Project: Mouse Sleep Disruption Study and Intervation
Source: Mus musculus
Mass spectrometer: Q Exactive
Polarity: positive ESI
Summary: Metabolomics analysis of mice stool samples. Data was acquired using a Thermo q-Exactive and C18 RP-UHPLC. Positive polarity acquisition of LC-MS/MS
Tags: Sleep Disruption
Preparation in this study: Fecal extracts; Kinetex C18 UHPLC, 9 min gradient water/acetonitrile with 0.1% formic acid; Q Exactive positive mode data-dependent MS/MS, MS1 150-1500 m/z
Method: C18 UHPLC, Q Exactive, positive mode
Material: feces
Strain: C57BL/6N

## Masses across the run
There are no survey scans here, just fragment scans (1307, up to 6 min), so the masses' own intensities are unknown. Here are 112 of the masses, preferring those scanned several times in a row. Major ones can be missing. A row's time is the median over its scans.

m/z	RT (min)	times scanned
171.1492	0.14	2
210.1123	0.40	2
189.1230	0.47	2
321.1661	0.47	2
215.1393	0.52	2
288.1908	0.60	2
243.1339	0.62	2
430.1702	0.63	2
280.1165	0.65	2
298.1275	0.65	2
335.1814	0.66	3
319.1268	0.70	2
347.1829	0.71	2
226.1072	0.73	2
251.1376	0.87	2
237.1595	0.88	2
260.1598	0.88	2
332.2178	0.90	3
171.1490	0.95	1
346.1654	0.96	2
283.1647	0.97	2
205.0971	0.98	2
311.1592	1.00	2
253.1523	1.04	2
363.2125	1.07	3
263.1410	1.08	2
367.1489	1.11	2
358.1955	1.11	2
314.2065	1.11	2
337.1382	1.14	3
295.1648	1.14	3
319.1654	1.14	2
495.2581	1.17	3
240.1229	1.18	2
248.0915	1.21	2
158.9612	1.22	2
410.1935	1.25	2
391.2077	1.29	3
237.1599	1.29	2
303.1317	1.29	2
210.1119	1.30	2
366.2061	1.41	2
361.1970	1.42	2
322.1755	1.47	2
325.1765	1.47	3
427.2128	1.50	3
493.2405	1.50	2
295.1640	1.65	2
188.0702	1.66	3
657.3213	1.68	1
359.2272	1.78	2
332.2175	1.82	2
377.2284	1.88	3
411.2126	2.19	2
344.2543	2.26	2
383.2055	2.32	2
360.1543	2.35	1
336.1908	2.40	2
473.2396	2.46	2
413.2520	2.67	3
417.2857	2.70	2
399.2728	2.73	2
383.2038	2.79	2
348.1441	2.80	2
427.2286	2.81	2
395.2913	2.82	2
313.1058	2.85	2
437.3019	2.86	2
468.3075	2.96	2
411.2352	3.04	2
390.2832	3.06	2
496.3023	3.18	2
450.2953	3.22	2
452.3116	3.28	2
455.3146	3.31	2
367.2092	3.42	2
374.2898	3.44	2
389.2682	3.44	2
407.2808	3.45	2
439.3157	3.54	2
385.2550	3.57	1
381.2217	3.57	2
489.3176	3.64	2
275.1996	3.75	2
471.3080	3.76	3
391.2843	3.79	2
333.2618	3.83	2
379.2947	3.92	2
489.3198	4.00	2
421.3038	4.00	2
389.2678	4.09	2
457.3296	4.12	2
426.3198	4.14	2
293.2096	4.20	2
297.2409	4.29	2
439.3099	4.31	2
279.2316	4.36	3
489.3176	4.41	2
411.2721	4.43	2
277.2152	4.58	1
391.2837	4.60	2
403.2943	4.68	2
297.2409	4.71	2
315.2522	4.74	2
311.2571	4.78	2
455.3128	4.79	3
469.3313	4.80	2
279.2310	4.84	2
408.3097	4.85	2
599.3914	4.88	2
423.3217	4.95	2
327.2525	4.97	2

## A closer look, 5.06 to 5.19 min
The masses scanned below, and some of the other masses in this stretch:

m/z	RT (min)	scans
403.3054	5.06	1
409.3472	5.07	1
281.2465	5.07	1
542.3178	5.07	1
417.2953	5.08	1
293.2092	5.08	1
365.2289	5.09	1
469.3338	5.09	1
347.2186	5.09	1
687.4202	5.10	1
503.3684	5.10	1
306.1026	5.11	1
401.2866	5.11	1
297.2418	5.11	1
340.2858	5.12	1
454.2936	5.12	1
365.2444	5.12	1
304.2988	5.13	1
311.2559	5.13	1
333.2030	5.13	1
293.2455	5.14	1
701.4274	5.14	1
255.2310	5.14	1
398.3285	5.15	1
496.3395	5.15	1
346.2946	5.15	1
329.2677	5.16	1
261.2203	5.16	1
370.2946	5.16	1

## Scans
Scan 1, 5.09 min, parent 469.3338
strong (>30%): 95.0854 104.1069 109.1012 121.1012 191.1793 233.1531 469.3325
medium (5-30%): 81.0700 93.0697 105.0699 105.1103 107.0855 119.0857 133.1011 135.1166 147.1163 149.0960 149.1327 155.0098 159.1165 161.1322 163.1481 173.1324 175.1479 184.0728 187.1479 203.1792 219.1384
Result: The ion is C30H45O4+.
Peaks:
m/z 81.0700 C6H9+
m/z 93.0697 C7H9+
m/z 95.0854 C7H11+
m/z 105.0699 C8H9+
m/z 107.0855 C8H11+
m/z 109.1012 C8H13+
m/z 119.0857 C9H11+
m/z 121.1012 C9H13+
m/z 133.1011 C10H13+
m/z 135.1166 C10H15+
m/z 147.1163 C11H15+
m/z 149.0960 C10H13O+
m/z 149.1327 C11H17+
m/z 159.1165 C12H15+
m/z 161.1322 C12H17+
m/z 163.1481 C12H19+
m/z 173.1324 C13H17+
m/z 175.1479 C13H19+
m/z 187.1479 C14H19+
m/z 191.1793 C14H23+
m/z 203.1792 C15H23+
m/z 219.1384 C14H19O2+
m/z 233.1531 C15H21O2+
m/z 469.3325 C30H45O4+ precursor

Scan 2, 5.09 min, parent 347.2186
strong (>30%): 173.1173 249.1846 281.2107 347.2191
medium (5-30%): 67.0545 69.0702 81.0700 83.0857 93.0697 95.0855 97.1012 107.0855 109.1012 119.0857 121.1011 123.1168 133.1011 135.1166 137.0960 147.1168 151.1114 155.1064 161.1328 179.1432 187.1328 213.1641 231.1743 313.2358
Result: Ion C19H32NaO4+, likely [M+Na]+ of C19H32O4; structure open. This scan alone may not settle the call.
Peaks:
m/z 67.0545 C5H7+
m/z 69.0702 C5H9+
m/z 81.0700 C6H9+
m/z 83.0857 C6H11+
m/z 93.0697 C7H9+
m/z 95.0855 C7H11+
m/z 97.1012 C7H13+
m/z 107.0855 C8H11+
m/z 109.1012 C8H13+
m/z 119.0857 C9H11+
m/z 121.1011 C9H13+
m/z 123.1168 C9H15+
m/z 133.1011 C10H13+
m/z 135.1166 C10H15+
m/z 137.0960 C9H13O+
m/z 147.1168 C11H15+
m/z 151.1114 C10H15O+
m/z 155.1064 C9H15O2+
m/z 161.1328 C12H17+
m/z 173.1173 C9H17O3+
m/z 179.1432 C12H19O+
m/z 187.1328 C10H19O3+
m/z 213.1641 C16H21+
m/z 231.1743 C16H23O+
m/z 249.1846 C16H25O2+ (C3H7NaO2 lost)
m/z 347.2191 C19H32NaO4+ precursor

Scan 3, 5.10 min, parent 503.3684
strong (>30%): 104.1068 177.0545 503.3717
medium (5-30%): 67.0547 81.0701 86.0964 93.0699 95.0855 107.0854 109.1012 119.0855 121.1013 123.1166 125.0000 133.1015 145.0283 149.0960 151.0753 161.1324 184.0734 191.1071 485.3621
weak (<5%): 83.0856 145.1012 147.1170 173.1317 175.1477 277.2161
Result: Fragments with one fitting formula: 161.1324 C12H17+, 133.1015 C10H13+, 123.1166 C9H15+, 121.1013 C9H13+, 119.0855 C9H11+, 109.1012 C8H13+, 107.0854 C8H11+, 104.1068 C5H14NO+, 95.0855 C7H11+, 93.0699 C7H9+, 86.0964 C5H12N+, 81.0701 C6H9+, 67.0547 C5H7+. Possible markers: 104.1068 (choline).

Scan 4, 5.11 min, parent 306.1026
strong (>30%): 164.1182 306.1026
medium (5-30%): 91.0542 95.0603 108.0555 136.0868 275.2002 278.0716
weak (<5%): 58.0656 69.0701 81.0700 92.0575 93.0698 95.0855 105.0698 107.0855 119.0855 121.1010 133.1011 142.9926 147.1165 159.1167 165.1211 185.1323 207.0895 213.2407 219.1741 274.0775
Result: Tentatively CCN(CC)c1nc(C)cc(OP(=S)(OC)OC)n1 (C11H20N3O3PS, [M+H]+).
Candidates for C11H20N3O3PS [M+H]+, with the chance of each:
CCN(CC)c1nc(C)cc(OP(=S)(OC)OC)n1 0.68
not listed 0.32
Peaks:
m/z 58.0656 C3H8N+
m/z 69.0701 C5H9+
m/z 81.0700 C6H9+
m/z 91.0542 C7H7+
m/z 93.0698 C7H9+
m/z 95.0603 C5H7N2+
m/z 95.0855 C7H11+
m/z 105.0698 C8H9+
m/z 107.0855 C8H11+
m/z 108.0555 C5H6N3+
m/z 119.0855 C9H11+
m/z 121.1010 C9H13+
m/z 133.1011 C10H13+
m/z 136.0868 C7H10N3+
m/z 142.9926 C2H8O3PS+
m/z 164.1182 C9H14N3+
m/z 207.0895 C7H16N2O3P+ (C4H5NS lost)
m/z 278.0716 C9H17N3O3PS+ (C2H4 lost)
m/z 306.1026 C11H21N3O3PS+ precursor

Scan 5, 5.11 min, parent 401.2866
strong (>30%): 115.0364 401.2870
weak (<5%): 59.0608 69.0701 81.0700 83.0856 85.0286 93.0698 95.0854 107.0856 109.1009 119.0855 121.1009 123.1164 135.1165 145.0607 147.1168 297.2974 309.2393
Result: Ion C20H42NaO6+, likely [M+Na]+ of C20H42O6; structure open.
Peaks:
m/z 81.0700 C6H9+
m/z 93.0698 C7H9+
m/z 95.0854 C7H11+
m/z 107.0856 C8H11+
m/z 109.1009 C8H13+
m/z 115.0364 C3H8NaO3+
m/z 121.1009 C9H13+
m/z 309.2393 C17H34NaO3+ (C3H8O3 lost)
m/z 401.2870 C20H42NaO6+ precursor

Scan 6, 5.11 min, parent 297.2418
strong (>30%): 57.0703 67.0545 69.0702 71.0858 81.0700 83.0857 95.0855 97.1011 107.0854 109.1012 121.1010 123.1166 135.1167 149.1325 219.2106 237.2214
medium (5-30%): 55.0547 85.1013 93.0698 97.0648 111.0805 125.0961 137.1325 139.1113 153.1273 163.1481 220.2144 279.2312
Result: A weak lead: FA 18:1;O2, C18H34O4, [M+H-H2O]+.
Peaks:
m/z 55.0547 C4H7+
m/z 57.0703 C4H9+
m/z 67.0545 C5H7+
m/z 69.0702 C5H9+
m/z 71.0858 C5H11+
m/z 81.0700 C6H9+
m/z 83.0857 C6H11+
m/z 85.1013 C6H13+
m/z 93.0698 C7H9+
m/z 95.0855 C7H11+
m/z 97.0648 C6H9O+
m/z 97.1011 C7H13+
m/z 107.0854 C8H11+
m/z 109.1012 C8H13+
m/z 111.0805 C7H11O+
m/z 121.1010 C9H13+
m/z 123.1166 C9H15+
m/z 125.0961 C8H13O+
m/z 135.1167 C10H15+
m/z 137.1325 C10H17+
m/z 139.1113 C9H15O+
m/z 149.1325 C11H17+
m/z 153.1273 C10H17O+
m/z 163.1481 C12H19+
m/z 219.2106 C16H27+ (C2H6O3 lost)
m/z 237.2214 C16H29O+ (C2H4O2 lost)
m/z 279.2312 C18H31O2+ (H2O lost)

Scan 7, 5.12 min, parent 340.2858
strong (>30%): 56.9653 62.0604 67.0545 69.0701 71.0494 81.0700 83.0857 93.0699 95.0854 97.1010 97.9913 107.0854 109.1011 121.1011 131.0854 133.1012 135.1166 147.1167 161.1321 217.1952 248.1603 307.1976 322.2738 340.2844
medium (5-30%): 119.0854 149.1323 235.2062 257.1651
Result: A weak lead: NAE 18:2;O, C20H37NO3, [M+H]+.
Peaks:
m/z 62.0604 C2H8NO+
m/z 67.0545 C5H7+
m/z 69.0701 C5H9+
m/z 71.0494 C4H7O+
m/z 81.0700 C6H9+
m/z 83.0857 C6H11+
m/z 93.0699 C7H9+
m/z 95.0854 C7H11+
m/z 97.1010 C7H13+
m/z 107.0854 C8H11+
m/z 109.1011 C8H13+
m/z 119.0854 C9H11+
m/z 121.1011 C9H13+
m/z 131.0854 C10H11+
m/z 133.1012 C10H13+
m/z 135.1166 C10H15+
m/z 147.1167 C11H15+
m/z 149.1323 C11H17+
m/z 161.1321 C12H17+
m/z 235.2062 C16H27O+
m/z 322.2738 C20H36NO2+ (H2O lost)
m/z 340.2844 C20H38NO3+ precursor

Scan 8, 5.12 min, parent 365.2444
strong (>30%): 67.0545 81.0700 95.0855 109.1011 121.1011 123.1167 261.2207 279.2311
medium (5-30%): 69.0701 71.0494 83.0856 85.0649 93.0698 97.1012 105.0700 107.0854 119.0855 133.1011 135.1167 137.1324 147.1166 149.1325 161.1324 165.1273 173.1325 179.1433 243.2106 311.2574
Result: Fragments with one fitting formula: 173.1325 C13H17+, 161.1324 C12H17+, 149.1325 C11H17+, 147.1166 C11H15+, 137.1324 C10H17+, 135.1167 C10H15+, 133.1011 C10H13+, 123.1167 C9H15+, 121.1011 C9H13+, 119.0855 C9H11+, 109.1011 C8H13+, 107.0854 C8H11+, 105.0700 C8H9+, 97.1012 C7H13+, 95.0855 C7H11+, 93.0698 C7H9+, 83.0856 C6H11+, 81.0700 C6H9+, 69.0701 C5H9+, 67.0545 C5H7+. Ranked ion formulas (unconfirmed): C25H33O2+, score 0.27; C18H38O5P+, score 0.11.

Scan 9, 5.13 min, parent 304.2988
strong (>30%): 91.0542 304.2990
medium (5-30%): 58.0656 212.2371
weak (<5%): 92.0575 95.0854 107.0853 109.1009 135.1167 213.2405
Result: Likely Benzododecinium, CCCCCCCCCCCC[N+](C)(C)Cc1ccccc1 or a close isomer (C21H38N, [M]+). Class: Benzene and substituted derivatives.
Peaks:
m/z 58.0656 C3H8N+
m/z 91.0542 C7H7+
m/z 212.2371 C14H30N+ (C7H8 lost)
m/z 304.2990 C21H38N+ precursor

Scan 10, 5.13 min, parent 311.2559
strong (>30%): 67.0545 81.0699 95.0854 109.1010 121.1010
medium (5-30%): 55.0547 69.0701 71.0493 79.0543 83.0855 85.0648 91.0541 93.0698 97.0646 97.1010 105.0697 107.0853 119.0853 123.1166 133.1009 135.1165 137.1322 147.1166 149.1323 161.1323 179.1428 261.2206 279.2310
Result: The ion is C19H35O3+. This scan alone may not settle the call.
Peaks:
m/z 55.0547 C4H7+
m/z 67.0545 C5H7+
m/z 69.0701 C5H9+
m/z 71.0493 C4H7O+
m/z 79.0543 C6H7+
m/z 81.0699 C6H9+
m/z 83.0855 C6H11+
m/z 85.0648 C5H9O+
m/z 91.0541 C7H7+
m/z 93.0698 C7H9+
m/z 95.0854 C7H11+
m/z 97.0646 C6H9O+
m/z 97.1010 C7H13+
m/z 105.0697 C8H9+
m/z 107.0853 C8H11+
m/z 109.1010 C8H13+
m/z 119.0853 C9H11+
m/z 121.1010 C9H13+
m/z 123.1166 C9H15+
m/z 133.1009 C10H13+
m/z 135.1165 C10H15+
m/z 137.1322 C10H17+
m/z 147.1166 C11H15+
m/z 149.1323 C11H17+
m/z 161.1323 C12H17+
m/z 179.1428 C12H19O+
m/z 261.2206 C18H29O+
m/z 279.2310 C18H31O2+ (CH4O lost)

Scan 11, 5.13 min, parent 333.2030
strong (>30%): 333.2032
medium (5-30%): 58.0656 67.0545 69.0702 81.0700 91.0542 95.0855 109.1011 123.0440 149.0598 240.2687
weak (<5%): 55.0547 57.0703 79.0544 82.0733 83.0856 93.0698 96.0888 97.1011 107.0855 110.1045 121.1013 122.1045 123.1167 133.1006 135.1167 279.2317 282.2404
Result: Tentative composition C18H30NaO4+.
Peaks:
m/z 55.0547 C4H7+
m/z 57.0703 C4H9+
m/z 67.0545 C5H7+
m/z 69.0702 C5H9+
m/z 79.0544 C6H7+
m/z 81.0700 C6H9+
m/z 83.0856 C6H11+
m/z 91.0542 C7H7+
m/z 93.0698 C7H9+
m/z 95.0855 C7H11+
m/z 97.1011 C7H13+
m/z 107.0855 C8H11+
m/z 109.1011 C8H13+
m/z 121.1013 C9H13+
m/z 123.0440 C7H7O2+
m/z 123.1167 C9H15+
m/z 133.1006 C10H13+
m/z 135.1167 C10H15+
m/z 149.0598 C9H9O2+
m/z 333.2032 C18H30NaO4+ precursor

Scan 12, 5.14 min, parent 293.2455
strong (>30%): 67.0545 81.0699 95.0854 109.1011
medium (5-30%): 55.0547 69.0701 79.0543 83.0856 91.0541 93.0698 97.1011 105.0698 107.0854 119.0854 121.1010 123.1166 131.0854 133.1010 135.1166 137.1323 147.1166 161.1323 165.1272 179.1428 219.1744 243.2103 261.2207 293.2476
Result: A weak lead: FA 18:3 methyl ester, C19H32O2, [M+H]+. This scan alone may not settle the call.
Peaks:
m/z 55.0547 C4H7+
m/z 67.0545 C5H7+
m/z 69.0701 C5H9+
m/z 79.0543 C6H7+
m/z 81.0699 C6H9+
m/z 83.0856 C6H11+
m/z 91.0541 C7H7+
m/z 93.0698 C7H9+
m/z 95.0854 C7H11+
m/z 97.1011 C7H13+
m/z 105.0698 C8H9+
m/z 107.0854 C8H11+
m/z 109.1011 C8H13+
m/z 119.0854 C9H11+
m/z 121.1010 C9H13+
m/z 123.1166 C9H15+
m/z 131.0854 C10H11+
m/z 133.1010 C10H13+
m/z 135.1166 C10H15+
m/z 137.1323 C10H17+
m/z 147.1166 C11H15+
m/z 161.1323 C12H17+
m/z 165.1272 C11H17O+
m/z 179.1428 C12H19O+
m/z 219.1744 C15H23O+ (C4H10O lost)
m/z 243.2103 C18H27+
m/z 261.2207 C18H29O+ (CH4O lost)
m/z 293.2476 C19H33O2+ precursor

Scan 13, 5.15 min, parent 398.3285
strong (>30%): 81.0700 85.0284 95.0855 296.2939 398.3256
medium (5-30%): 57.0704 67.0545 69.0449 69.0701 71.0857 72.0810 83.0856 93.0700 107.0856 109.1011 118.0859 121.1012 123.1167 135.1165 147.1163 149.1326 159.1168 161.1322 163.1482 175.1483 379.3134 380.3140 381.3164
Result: Tentative composition C23H44NO4+.
Peaks:
m/z 57.0704 C4H9+
m/z 67.0545 C5H7+
m/z 69.0701 C5H9+
m/z 71.0857 C5H11+
m/z 72.0810 C4H10N+
m/z 81.0700 C6H9+
m/z 83.0856 C6H11+
m/z 85.0284 C4H5O2+
m/z 93.0700 C7H9+
m/z 95.0855 C7H11+
m/z 107.0856 C8H11+
m/z 109.1011 C8H13+
m/z 118.0859 C5H12NO2+
m/z 121.1012 C9H13+
m/z 123.1167 C9H15+
m/z 135.1165 C10H15+
m/z 147.1163 C11H15+
m/z 149.1326 C11H17+
m/z 159.1168 C12H15+
m/z 161.1322 C12H17+
m/z 163.1482 C12H19+
m/z 175.1483 C13H19+
m/z 296.2939 C19H38NO+
m/z 380.3140 C23H42NO3+ (H2O lost)
m/z 398.3256 C23H44NO4+ precursor

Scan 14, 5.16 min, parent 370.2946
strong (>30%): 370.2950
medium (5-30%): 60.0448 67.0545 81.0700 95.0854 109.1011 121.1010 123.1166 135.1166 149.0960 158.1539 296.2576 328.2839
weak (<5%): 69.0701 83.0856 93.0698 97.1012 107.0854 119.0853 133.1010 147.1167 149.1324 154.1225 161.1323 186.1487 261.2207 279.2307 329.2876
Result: Tentative composition C21H40NO4+.
Peaks:
m/z 60.0448 C2H6NO+
m/z 67.0545 C5H7+
m/z 69.0701 C5H9+
m/z 81.0700 C6H9+
m/z 83.0856 C6H11+
m/z 93.0698 C7H9+
m/z 95.0854 C7H11+
m/z 97.1012 C7H13+
m/z 107.0854 C8H11+
m/z 109.1011 C8H13+
m/z 119.0853 C9H11+
m/z 121.1010 C9H13+
m/z 123.1166 C9H15+
m/z 133.1010 C10H13+
m/z 135.1166 C10H15+
m/z 147.1167 C11H15+
m/z 149.0960 C10H13O+
m/z 149.1324 C11H17+
m/z 154.1225 C9H16NO+
m/z 158.1539 C9H20NO+
m/z 161.1323 C12H17+
m/z 186.1487 C10H20NO2+
m/z 261.2207 C18H29O+
m/z 279.2307 C18H31O2+ (C3H9NO2 lost)
m/z 296.2576 C18H34NO2+ (C3H6O2 lost)
m/z 328.2839 C19H38NO3+ (C2H2O lost)
m/z 370.2950 C21H40NO4+ precursor

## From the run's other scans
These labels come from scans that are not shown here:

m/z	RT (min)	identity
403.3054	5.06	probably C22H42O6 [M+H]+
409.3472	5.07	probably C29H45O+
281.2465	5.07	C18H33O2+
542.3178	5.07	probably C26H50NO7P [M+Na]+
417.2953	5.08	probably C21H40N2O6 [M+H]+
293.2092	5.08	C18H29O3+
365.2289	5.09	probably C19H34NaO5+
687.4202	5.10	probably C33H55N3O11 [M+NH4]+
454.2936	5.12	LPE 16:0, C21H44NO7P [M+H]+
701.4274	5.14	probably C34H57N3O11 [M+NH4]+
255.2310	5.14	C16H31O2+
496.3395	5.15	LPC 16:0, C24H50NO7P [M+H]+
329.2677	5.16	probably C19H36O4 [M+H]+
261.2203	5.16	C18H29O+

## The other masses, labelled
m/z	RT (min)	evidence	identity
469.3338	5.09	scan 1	C30H45O4+
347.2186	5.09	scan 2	probably C19H32O4 [M+Na]+
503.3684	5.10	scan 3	unassigned
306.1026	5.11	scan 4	tentatively CCN(CC)c1nc(C)cc(OP(=S)(OC)OC)n1, C11H20N3O3PS [M+H]+
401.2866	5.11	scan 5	probably C20H42O6 [M+Na]+
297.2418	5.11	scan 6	tentatively FA 18:1;O2, C18H34O4 [M+H-H2O]+
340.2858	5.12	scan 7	tentatively NAE 18:2;O, C20H37NO3 [M+H]+
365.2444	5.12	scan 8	unassigned
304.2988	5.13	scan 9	likely Benzododecinium or an isomer, C21H38N [M]+, usually a lab contaminant
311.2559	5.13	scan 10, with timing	probably [M+H-H2O]+ of the molecule that gives 329.2677 (C19H36O4)
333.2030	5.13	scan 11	tentatively C18H30NaO4+
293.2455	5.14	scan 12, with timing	tentatively FA 18:3 methyl ester, C19H32O2 [M+H]+, though it may just be [M+H-2H2O]+ of the molecule that gives 329.2677 (C19H36O4)
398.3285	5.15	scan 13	tentatively C23H44NO4+
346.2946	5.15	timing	probably [M+NH4]+ of the molecule that gives 329.2677 (C19H36O4)
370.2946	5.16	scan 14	tentatively C21H40NO4+

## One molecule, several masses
- At 5.16 min, 3 masses probably come from one molecule, C19H36O4: 329.2677 [M+H]+, 346.2946 [M+NH4]+ and 311.2559 [M+H-H2O]+.